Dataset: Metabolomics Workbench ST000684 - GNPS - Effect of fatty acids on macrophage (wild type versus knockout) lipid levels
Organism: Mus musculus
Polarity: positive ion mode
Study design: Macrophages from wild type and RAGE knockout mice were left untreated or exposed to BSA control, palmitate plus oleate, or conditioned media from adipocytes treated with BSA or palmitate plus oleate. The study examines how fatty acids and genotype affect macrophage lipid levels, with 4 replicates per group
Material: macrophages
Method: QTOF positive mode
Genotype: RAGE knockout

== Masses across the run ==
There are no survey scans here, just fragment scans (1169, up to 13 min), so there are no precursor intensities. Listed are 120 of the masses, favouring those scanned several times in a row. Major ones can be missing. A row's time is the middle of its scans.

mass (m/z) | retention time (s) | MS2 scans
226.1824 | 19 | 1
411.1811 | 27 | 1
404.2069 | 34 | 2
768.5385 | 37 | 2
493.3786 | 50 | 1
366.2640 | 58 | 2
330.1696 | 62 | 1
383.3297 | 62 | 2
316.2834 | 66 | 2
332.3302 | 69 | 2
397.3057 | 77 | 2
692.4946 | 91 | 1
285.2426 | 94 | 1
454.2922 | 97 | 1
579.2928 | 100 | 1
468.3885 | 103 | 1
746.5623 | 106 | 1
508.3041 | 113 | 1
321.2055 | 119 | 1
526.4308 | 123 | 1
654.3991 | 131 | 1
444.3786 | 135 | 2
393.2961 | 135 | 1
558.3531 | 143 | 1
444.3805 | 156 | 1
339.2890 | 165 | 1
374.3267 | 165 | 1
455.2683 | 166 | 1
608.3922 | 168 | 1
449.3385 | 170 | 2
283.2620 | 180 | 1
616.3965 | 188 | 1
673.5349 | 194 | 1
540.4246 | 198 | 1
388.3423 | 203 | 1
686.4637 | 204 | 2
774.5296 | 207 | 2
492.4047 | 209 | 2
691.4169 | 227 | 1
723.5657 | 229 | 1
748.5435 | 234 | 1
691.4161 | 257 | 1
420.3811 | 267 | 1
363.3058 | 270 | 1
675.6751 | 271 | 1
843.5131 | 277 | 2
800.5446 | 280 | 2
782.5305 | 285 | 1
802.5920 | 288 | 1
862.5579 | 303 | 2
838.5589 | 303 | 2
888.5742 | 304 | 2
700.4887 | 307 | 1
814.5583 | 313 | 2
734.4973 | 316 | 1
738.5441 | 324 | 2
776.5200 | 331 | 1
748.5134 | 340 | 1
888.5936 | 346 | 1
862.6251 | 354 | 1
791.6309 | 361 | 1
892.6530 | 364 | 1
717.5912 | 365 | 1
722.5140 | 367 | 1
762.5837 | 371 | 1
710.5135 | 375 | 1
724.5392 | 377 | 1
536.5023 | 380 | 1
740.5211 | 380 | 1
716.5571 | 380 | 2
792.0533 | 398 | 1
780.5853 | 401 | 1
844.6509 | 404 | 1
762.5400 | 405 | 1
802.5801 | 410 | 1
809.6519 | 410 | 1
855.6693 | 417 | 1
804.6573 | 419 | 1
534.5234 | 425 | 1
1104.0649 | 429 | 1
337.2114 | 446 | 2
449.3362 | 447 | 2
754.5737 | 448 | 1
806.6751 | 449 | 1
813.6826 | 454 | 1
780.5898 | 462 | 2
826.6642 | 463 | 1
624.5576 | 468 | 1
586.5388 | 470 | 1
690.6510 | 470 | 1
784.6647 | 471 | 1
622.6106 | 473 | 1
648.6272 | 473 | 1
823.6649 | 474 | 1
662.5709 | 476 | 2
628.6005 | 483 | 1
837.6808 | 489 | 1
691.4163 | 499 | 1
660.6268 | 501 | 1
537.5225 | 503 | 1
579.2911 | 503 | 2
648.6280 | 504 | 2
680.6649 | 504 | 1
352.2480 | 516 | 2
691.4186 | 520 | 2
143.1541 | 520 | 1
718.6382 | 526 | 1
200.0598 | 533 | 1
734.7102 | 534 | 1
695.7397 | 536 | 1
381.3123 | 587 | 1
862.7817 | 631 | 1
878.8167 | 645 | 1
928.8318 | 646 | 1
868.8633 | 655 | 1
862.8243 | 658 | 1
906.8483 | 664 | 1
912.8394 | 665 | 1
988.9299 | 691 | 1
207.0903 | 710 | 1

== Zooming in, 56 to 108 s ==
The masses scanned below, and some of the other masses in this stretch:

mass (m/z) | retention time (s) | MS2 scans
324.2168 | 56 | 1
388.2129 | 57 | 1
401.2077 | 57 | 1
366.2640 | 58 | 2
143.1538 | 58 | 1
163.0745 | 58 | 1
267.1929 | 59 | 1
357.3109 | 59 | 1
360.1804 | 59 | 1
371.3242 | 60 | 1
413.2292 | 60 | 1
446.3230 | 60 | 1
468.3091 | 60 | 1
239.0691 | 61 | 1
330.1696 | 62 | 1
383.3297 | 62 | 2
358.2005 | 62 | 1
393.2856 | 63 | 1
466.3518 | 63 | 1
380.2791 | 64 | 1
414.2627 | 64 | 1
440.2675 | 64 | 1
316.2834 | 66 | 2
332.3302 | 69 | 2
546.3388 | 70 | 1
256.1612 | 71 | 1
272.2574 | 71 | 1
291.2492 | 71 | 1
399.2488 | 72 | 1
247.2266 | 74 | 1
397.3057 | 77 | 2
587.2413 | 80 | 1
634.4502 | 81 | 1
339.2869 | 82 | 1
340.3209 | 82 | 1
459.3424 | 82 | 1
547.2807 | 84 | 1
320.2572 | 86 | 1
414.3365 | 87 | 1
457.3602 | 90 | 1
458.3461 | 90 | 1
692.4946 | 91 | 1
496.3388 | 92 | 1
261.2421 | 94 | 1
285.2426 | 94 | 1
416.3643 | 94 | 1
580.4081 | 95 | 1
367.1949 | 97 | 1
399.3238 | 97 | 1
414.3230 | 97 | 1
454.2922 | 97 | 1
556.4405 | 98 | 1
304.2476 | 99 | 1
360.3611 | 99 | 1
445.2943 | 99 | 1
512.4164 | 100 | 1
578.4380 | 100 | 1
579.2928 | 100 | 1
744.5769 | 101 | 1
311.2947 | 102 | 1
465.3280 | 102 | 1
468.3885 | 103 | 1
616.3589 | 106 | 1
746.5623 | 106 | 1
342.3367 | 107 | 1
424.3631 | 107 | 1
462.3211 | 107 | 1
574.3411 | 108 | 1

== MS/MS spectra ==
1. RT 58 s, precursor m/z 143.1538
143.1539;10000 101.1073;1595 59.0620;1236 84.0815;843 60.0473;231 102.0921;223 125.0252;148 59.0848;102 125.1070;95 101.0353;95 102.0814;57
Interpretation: Likely formula C8H18N2 ([M+H]+, ion C8H19N2+).
Candidates for C8H18N2 [M+H]+, with the chance of each:
  N,N'-di(propan-2-yl)ethene-1,2-diamine, CC(C)NC=CNC(C)C, p=6%
  N,N'-di(propan-2-yl)ethanimidamide, CC(=NC(C)C)NC(C)C, p=6%
  other, p=88%
Annotated peaks:
  143.1539: C8H19N2+ precursor
  101.1073: C5H13N2+ (C3H6 lost)
  84.0815: C5H10N+ (C3H9N lost)
  59.0848: C4H11+ (C4H8N2 lost)

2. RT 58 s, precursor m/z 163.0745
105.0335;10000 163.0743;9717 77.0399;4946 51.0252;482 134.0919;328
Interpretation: Ion formula probably C10H11O2+. This scan alone may not settle the call.
Candidates for C10H10O2 [M+H]+, with the chance of each:
  Benzoylacetone, CC(=O)CC(=O)c1ccccc1, p=22%
  other, p=78%
Annotated peaks:
  163.0743: C10H11O2+ precursor
  105.0335: C7H5O+ (C3H6O lost)

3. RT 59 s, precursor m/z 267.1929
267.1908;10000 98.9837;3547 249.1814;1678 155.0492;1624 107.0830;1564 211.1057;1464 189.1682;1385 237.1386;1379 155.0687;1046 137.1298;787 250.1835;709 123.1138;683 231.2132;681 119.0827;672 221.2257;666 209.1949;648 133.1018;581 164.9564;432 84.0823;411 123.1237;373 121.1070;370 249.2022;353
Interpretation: Precursor loses H2O to 249.1814. No confident formula. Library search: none.

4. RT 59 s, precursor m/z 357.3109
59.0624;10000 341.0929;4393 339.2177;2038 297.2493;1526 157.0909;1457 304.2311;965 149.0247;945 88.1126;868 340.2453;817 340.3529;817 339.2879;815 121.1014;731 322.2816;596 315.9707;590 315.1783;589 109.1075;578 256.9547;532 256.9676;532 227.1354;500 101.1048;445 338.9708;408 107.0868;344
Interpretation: By mass alone: 121.1014 C9H13+, 88.1126 C5H14N+. No confident formula. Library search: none.

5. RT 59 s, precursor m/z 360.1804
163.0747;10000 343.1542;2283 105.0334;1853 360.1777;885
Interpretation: [M+NH4]+ of C20H22O5; a weak lead is Di(propylene glycol) dibenzoate, CC(COCC(C)OC(=O)c1ccccc1)OC(=O)c1ccccc1 or something close to it.
Candidates for C20H22O5 [M+NH4]+, with the chance of each:
  Di(propylene glycol) dibenzoate, CC(COCC(C)OC(=O)c1ccccc1)OC(=O)c1ccccc1, p=40%
  3-(3-benzoyloxypropoxy)propyl benzoate, O=C(OCCCOCCCOC(=O)c1ccccc1)c1ccccc1, p=8%
  2-(2-benzoyloxypropoxy)propyl benzoate, CC(COC(=O)c1ccccc1)OCC(C)OC(=O)c1ccccc1, p=4%
  2-(1-benzoyloxypropan-2-yloxy)propyl benzoate, CC(COC(=O)c1ccccc1)OC(C)COC(=O)c1ccccc1, p=3%
  other, p=45%
Annotated peaks:
  360.1777: C20H26NO5+ precursor
  343.1542: C20H23O5+ (NH3 lost)
  163.0747: C10H11O2+
  105.0334: C7H5O+

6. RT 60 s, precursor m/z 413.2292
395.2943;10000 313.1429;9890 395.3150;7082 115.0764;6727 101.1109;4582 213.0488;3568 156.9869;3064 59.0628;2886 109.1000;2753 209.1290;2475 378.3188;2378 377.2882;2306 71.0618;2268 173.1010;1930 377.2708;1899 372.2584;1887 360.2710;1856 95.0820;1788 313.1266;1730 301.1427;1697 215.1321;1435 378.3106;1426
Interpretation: No confident formula. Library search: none.

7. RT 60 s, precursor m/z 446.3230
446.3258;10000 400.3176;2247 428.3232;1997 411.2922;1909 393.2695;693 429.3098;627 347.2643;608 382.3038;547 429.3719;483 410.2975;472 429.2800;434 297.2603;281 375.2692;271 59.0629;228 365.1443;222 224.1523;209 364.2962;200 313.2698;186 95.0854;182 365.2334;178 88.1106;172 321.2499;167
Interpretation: Precursor loses CH2O2 to 400.3176. By mass alone: 95.0854 C7H11+. No confident formula. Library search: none.

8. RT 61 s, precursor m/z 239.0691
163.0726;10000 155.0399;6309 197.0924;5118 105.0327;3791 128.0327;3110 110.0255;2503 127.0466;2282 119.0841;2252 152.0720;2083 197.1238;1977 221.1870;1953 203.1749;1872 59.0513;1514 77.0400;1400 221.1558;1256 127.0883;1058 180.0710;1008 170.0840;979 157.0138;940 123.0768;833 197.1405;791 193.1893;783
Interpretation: Ion formula probably C15H11O3+. This spectrum alone may not be enough to confirm it.

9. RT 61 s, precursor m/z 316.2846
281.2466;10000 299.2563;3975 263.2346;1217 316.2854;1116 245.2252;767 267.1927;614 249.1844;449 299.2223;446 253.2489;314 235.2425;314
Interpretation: Likely formula C18H34O3 ([M+NH4]+, ion C18H38NO3+).
Candidates for C18H34O3 [M+NH4]+, with the chance of each:
  10-Oxooctadecanoic acid, CCCCCCCCC(=O)CCCCCCCCC(=O)O, p=19%
  FA 18:1+1O, CCCCCCCCC1OC1CCCCCCCC(=O)O, p=13%
  9-Oxooctadecanoic acid, CCCCCCCCCC(=O)CCCCCCCC(=O)O, p=10%
  8-oxo-octadecanoic acid, CCCCCCCCCCC(=O)CCCCCCC(=O)O, p=3%
  12-Oxooctadecanoic acid, CCCCCCC(=O)CCCCCCCCCCC(=O)O, p=3%
  other, p=52%
Annotated peaks:
  316.2854: C18H38NO3+ precursor
  299.2563: C18H35O3+ (NH3 lost)
  281.2466: C18H33O2+ (H2O + NH3 lost)
  245.2252: C18H29+

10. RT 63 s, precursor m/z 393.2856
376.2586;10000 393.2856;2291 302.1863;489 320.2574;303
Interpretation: [M+NH4]+ of C21H33N3O3; best candidate, uncertain: CC(C)(C)C(=O)Nc1cc(NC(=O)C(C)(C)C)cc(NC(=O)C(C)(C)C)c1.
Candidates for C21H33N3O3 [M+NH4]+, with the chance of each:
  CC(C)(C)C(=O)Nc1cc(NC(=O)C(C)(C)C)cc(NC(=O)C(C)(C)C)c1, p=65%
  N-[3,5-bis(2-methylbutanoylamino)phenyl]-2-methylbutanamide, CCC(C)C(=O)Nc1cc(NC(=O)C(C)CC)cc(NC(=O)C(C)CC)c1, p=5%
  other, p=30%
Annotated peaks:
  393.2856: C21H37N4O3+ precursor
  376.2586: C21H34N3O3+ (NH3 lost)

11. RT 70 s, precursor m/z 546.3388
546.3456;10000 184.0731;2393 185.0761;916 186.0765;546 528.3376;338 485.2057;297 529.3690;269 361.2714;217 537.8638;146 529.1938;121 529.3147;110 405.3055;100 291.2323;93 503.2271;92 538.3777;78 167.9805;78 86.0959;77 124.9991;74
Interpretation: No confident formula. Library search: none.

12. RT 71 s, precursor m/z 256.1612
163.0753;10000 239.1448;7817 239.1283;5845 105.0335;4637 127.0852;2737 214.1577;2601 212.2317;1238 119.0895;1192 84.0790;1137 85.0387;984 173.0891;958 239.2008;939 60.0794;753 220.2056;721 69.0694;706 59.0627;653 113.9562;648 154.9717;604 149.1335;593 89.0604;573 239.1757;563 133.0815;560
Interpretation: By mass alone: 69.0694 C5H9+. No confident formula. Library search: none.

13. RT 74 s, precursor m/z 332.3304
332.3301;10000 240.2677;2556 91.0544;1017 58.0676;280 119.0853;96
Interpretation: [M]+ of C23H42N: Benzyl-dimethyl-tetradecylammonium, CCCCCCCCCCCCCC[N+](C)(C)Cc1ccccc1, or an isomer much like it.
Annotated peaks:
  332.3301: C23H42N+ precursor
  240.2677: C16H34N+ (C7H8 lost)
  91.0544: C7H7+

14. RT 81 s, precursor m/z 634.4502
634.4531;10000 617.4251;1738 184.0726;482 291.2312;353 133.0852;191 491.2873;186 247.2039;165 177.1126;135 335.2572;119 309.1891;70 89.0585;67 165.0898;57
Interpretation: [M+NH4]+ of C33H60O10: Nonoxynol-9, CCCCCCCCCc1ccc(OCCOCCOCCOCCOCCOCCOCCOCCOCCO)cc1, or an isomer much like it. Likely class: Phenol ethers.
Candidates for C33H60O10 [M+NH4]+, with the chance of each:
  Nonoxynol-9, CCCCCCCCCc1ccc(OCCOCCOCCOCCOCCOCCOCCOCCOCCO)cc1, p=45%
  CCC(C)CCC(CC)c1ccc(OCCOCCOCCOCCOCCOCCOCCOCCOCCO)cc1, p=7%
  CCC(C)CC(C)(CC)c1ccc(OCCOCCOCCOCCOCCOCCOCCOCCOCCO)cc1, p=6%
  CCCCCCC(C)(C)c1ccc(OCCOCCOCCOCCOCCOCCOCCOCCOCCO)cc1, p=4%
  other, p=38%
Annotated peaks:
  634.4531: C33H64NO10+ precursor
  617.4251: C33H61O10+ (NH3 lost)
  491.2873: C24H43O10+
  335.2572: C21H35O3+
  309.1891: C14H29O7+
  291.2312: C19H31O2+
  247.2039: C17H27O+
  177.1126: C8H17O4+
  133.0852: C6H13O3+

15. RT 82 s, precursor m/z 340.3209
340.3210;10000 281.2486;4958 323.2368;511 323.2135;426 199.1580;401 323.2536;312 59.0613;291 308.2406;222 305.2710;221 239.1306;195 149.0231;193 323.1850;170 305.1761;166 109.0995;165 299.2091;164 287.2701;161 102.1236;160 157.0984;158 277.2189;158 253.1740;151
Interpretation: Ion formula probably C21H42NO2+. This scan alone may not settle the call.
Annotated peaks:
  340.3210: C21H42NO2+ precursor
  281.2486: C18H33O2+ (C3H9N lost)

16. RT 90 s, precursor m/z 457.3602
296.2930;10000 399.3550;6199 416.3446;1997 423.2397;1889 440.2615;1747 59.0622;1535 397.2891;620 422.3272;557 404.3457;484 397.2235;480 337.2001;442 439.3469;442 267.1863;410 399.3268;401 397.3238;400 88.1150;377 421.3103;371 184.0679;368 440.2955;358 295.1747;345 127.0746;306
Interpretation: Tentative formulas, best first: C25H49N2O5+ 0.41. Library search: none.

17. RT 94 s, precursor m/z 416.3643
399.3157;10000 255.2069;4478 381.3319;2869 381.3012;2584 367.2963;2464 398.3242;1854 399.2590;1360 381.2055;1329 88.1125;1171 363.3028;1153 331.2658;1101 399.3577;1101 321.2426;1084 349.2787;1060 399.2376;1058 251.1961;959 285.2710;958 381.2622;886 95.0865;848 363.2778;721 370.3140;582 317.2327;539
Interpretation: By mass alone: 88.1125 C5H14N+. No confident formula. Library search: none.

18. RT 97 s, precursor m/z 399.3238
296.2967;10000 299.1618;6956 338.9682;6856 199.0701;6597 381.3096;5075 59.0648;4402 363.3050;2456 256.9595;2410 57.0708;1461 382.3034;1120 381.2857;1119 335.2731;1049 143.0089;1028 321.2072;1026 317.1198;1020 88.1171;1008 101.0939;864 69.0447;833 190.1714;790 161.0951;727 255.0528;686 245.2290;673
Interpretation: By mass alone: 69.0447 C3H5N2+. No confident formula. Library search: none.

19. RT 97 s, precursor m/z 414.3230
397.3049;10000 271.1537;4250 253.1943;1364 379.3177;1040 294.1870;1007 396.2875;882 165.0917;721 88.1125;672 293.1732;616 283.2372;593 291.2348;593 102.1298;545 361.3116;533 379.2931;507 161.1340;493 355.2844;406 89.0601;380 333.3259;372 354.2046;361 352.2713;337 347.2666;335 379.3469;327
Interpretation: Ion formula probably C23H44NO5+. This scan alone may not settle the call.

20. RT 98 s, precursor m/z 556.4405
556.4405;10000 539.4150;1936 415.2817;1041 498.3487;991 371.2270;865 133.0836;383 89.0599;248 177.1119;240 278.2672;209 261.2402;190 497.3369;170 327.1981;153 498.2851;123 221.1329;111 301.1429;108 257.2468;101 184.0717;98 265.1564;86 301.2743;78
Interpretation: Likely Octaethylene glycol monododecyl ether, CCCCCCCCCCCCOCCOCCOCCOCCOCCOCCOCCOCCO or a close isomer (C28H58O9, [M+NH4]+).
Annotated peaks:
  556.4405: C28H62NO9+ precursor
  539.4150: C28H59O9+ (NH3 lost)
  371.2270: C16H35O9+
  301.2743: C18H37O3+
  257.2468: C16H33O2+
  221.1329: C17H17+
  177.1119: C8H17O4+
  89.0599: C4H9O2+

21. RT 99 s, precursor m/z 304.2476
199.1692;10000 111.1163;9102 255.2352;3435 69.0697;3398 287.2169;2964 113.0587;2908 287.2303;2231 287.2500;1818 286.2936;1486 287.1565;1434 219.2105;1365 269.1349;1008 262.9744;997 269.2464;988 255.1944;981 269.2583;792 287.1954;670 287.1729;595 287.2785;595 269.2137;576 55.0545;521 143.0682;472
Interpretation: By mass alone: 111.1163 C8H15+, 69.0697 C5H9+, 55.0545 C4H7+. No confident formula. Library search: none.

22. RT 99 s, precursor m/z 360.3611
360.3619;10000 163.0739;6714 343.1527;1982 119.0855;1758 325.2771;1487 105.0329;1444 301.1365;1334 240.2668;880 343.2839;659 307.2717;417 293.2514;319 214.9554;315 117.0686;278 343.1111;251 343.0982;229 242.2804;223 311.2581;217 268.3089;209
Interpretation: Ion formula probably C25H46N+. This scan alone may not settle the call. Much of the strong signal is not assigned to this ion.

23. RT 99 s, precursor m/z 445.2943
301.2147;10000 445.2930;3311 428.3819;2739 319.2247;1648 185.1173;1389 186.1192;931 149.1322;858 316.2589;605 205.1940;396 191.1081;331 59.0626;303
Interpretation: Ion formula probably C27H41O5+.
Annotated peaks:
  445.2930: C27H41O5+ precursor
  319.2247: C20H31O3+
  301.2147: C20H29O2+
  185.1173: C10H17O3+
  149.1322: C11H17+

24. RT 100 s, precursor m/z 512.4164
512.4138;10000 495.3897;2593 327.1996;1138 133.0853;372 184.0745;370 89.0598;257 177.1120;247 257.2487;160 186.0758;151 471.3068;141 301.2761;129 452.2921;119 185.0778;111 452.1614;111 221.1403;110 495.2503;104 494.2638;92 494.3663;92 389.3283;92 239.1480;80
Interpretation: [M+NH4]+ of C26H54O8; a weak lead is Dodecylheptaglycol, CCCCCCCCCCCCOCCOCCOCCOCCOCCOCCOCCO or something close to it.
Annotated peaks:
  512.4138: C26H58NO8+ precursor
  495.3897: C26H55O8+ (NH3 lost)
  327.1996: C14H31O8+
  186.0758: C8H12NO4+
  177.1120: C8H17O4+
  133.0853: C6H13O3+
  89.0598: C4H9O2+

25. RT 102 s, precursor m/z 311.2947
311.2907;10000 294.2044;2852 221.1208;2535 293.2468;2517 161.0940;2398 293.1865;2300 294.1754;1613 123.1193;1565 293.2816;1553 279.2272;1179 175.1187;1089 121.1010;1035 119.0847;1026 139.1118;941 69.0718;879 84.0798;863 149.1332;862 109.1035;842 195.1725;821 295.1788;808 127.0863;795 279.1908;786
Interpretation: By mass alone: 139.1118 C9H15O+, 84.0798 C5H10N+. Often a marker: 84.0798 (lysine or pipecolate immonium); isomers are possible. No confident formula. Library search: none.

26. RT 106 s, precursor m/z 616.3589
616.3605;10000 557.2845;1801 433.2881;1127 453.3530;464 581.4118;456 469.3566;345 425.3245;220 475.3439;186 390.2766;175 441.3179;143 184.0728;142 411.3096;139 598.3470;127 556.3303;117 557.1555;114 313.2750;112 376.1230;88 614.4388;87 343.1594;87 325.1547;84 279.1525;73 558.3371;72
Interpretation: The ion is C29H56NNaO9P+.
Annotated peaks:
  616.3605: C29H56NNaO9P+ precursor
  598.3470: C29H54NNaO8P+ (H2O lost)
  557.2845: C26H47NaO9P+ (C3H9N lost)
  453.3530: C25H50NaO5+
  433.2881: C26H42O3P+
  390.2766: C20H41NO4P+
  313.2750: C19H37O3+

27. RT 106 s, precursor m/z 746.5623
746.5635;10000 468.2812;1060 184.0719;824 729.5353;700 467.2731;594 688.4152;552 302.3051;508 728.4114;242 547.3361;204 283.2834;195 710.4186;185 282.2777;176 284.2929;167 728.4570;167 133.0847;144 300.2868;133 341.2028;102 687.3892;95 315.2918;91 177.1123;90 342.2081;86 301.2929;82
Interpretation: Precursor loses NH3 to 729.5353. No confident formula. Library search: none.

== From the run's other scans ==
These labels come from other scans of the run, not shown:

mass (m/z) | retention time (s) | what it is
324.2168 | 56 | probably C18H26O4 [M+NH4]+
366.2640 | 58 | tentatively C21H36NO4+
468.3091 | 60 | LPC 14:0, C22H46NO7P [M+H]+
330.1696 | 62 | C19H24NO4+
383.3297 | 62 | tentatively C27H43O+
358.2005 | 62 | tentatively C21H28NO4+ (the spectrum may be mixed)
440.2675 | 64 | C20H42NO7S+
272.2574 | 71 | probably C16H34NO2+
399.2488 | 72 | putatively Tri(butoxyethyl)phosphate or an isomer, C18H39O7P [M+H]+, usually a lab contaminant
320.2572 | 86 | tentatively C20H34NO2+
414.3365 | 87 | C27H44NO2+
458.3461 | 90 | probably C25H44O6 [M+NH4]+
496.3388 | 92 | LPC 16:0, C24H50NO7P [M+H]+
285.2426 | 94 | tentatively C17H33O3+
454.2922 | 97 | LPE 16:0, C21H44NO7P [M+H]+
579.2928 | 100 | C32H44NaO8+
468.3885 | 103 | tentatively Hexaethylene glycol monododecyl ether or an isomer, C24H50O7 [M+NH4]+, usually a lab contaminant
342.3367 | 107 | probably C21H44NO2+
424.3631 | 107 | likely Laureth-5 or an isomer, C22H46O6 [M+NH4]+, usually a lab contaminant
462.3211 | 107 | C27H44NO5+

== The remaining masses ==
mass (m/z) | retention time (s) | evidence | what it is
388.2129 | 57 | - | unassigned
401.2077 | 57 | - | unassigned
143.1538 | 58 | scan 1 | probably C8H18N2 [M+H]+
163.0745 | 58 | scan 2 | tentatively C10H11O2+
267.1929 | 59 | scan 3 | unassigned
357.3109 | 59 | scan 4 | unassigned
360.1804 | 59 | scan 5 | tentatively Di(propylene glycol) dibenzoate or an isomer, C20H22O5 [M+NH4]+, usually a lab contaminant
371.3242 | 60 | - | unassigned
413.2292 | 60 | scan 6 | unassigned
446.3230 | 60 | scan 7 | unassigned
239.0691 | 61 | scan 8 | tentatively C15H11O3+
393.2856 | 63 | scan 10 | tentatively CC(C)(C)C(=O)Nc1cc(NC(=O)C(C)(C)C)cc(NC(=O)C(C)(C)C)c1, C21H33N3O3 [M+NH4]+, usually a lab contaminant
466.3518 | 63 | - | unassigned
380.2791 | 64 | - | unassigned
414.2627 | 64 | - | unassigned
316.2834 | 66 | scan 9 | probably C18H34O3 [M+NH4]+
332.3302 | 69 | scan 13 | Benzyl-dimethyl-tetradecylammonium or an isomer, C23H42N [M]+, usually a lab contaminant
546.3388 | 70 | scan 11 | unassigned
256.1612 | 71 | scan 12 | unassigned
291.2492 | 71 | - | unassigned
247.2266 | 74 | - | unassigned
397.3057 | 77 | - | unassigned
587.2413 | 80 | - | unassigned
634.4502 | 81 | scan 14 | Nonoxynol-9 or an isomer, C33H60O10 [M+NH4]+, usually a lab contaminant
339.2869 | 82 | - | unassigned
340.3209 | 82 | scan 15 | tentatively C21H42NO2+
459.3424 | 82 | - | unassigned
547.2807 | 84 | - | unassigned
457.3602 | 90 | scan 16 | unassigned
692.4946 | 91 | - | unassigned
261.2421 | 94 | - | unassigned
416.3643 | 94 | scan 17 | unassigned
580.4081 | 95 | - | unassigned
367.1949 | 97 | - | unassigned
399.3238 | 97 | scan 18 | unassigned
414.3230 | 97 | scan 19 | tentatively C23H44NO5+
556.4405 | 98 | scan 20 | likely Octaethylene glycol monododecyl ether or an isomer, C28H58O9 [M+NH4]+, usually a lab contaminant
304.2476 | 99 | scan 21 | unassigned
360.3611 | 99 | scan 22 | tentatively C25H46N+ (the spectrum may be mixed)
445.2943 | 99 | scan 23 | tentatively C27H41O5+
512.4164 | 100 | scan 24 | tentatively Dodecylheptaglycol or an isomer, C26H54O8 [M+NH4]+, usually a lab contaminant
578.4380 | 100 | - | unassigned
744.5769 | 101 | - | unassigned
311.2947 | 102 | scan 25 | unassigned
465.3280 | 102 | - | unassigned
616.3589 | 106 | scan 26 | C29H56NNaO9P+
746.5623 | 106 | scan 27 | unassigned
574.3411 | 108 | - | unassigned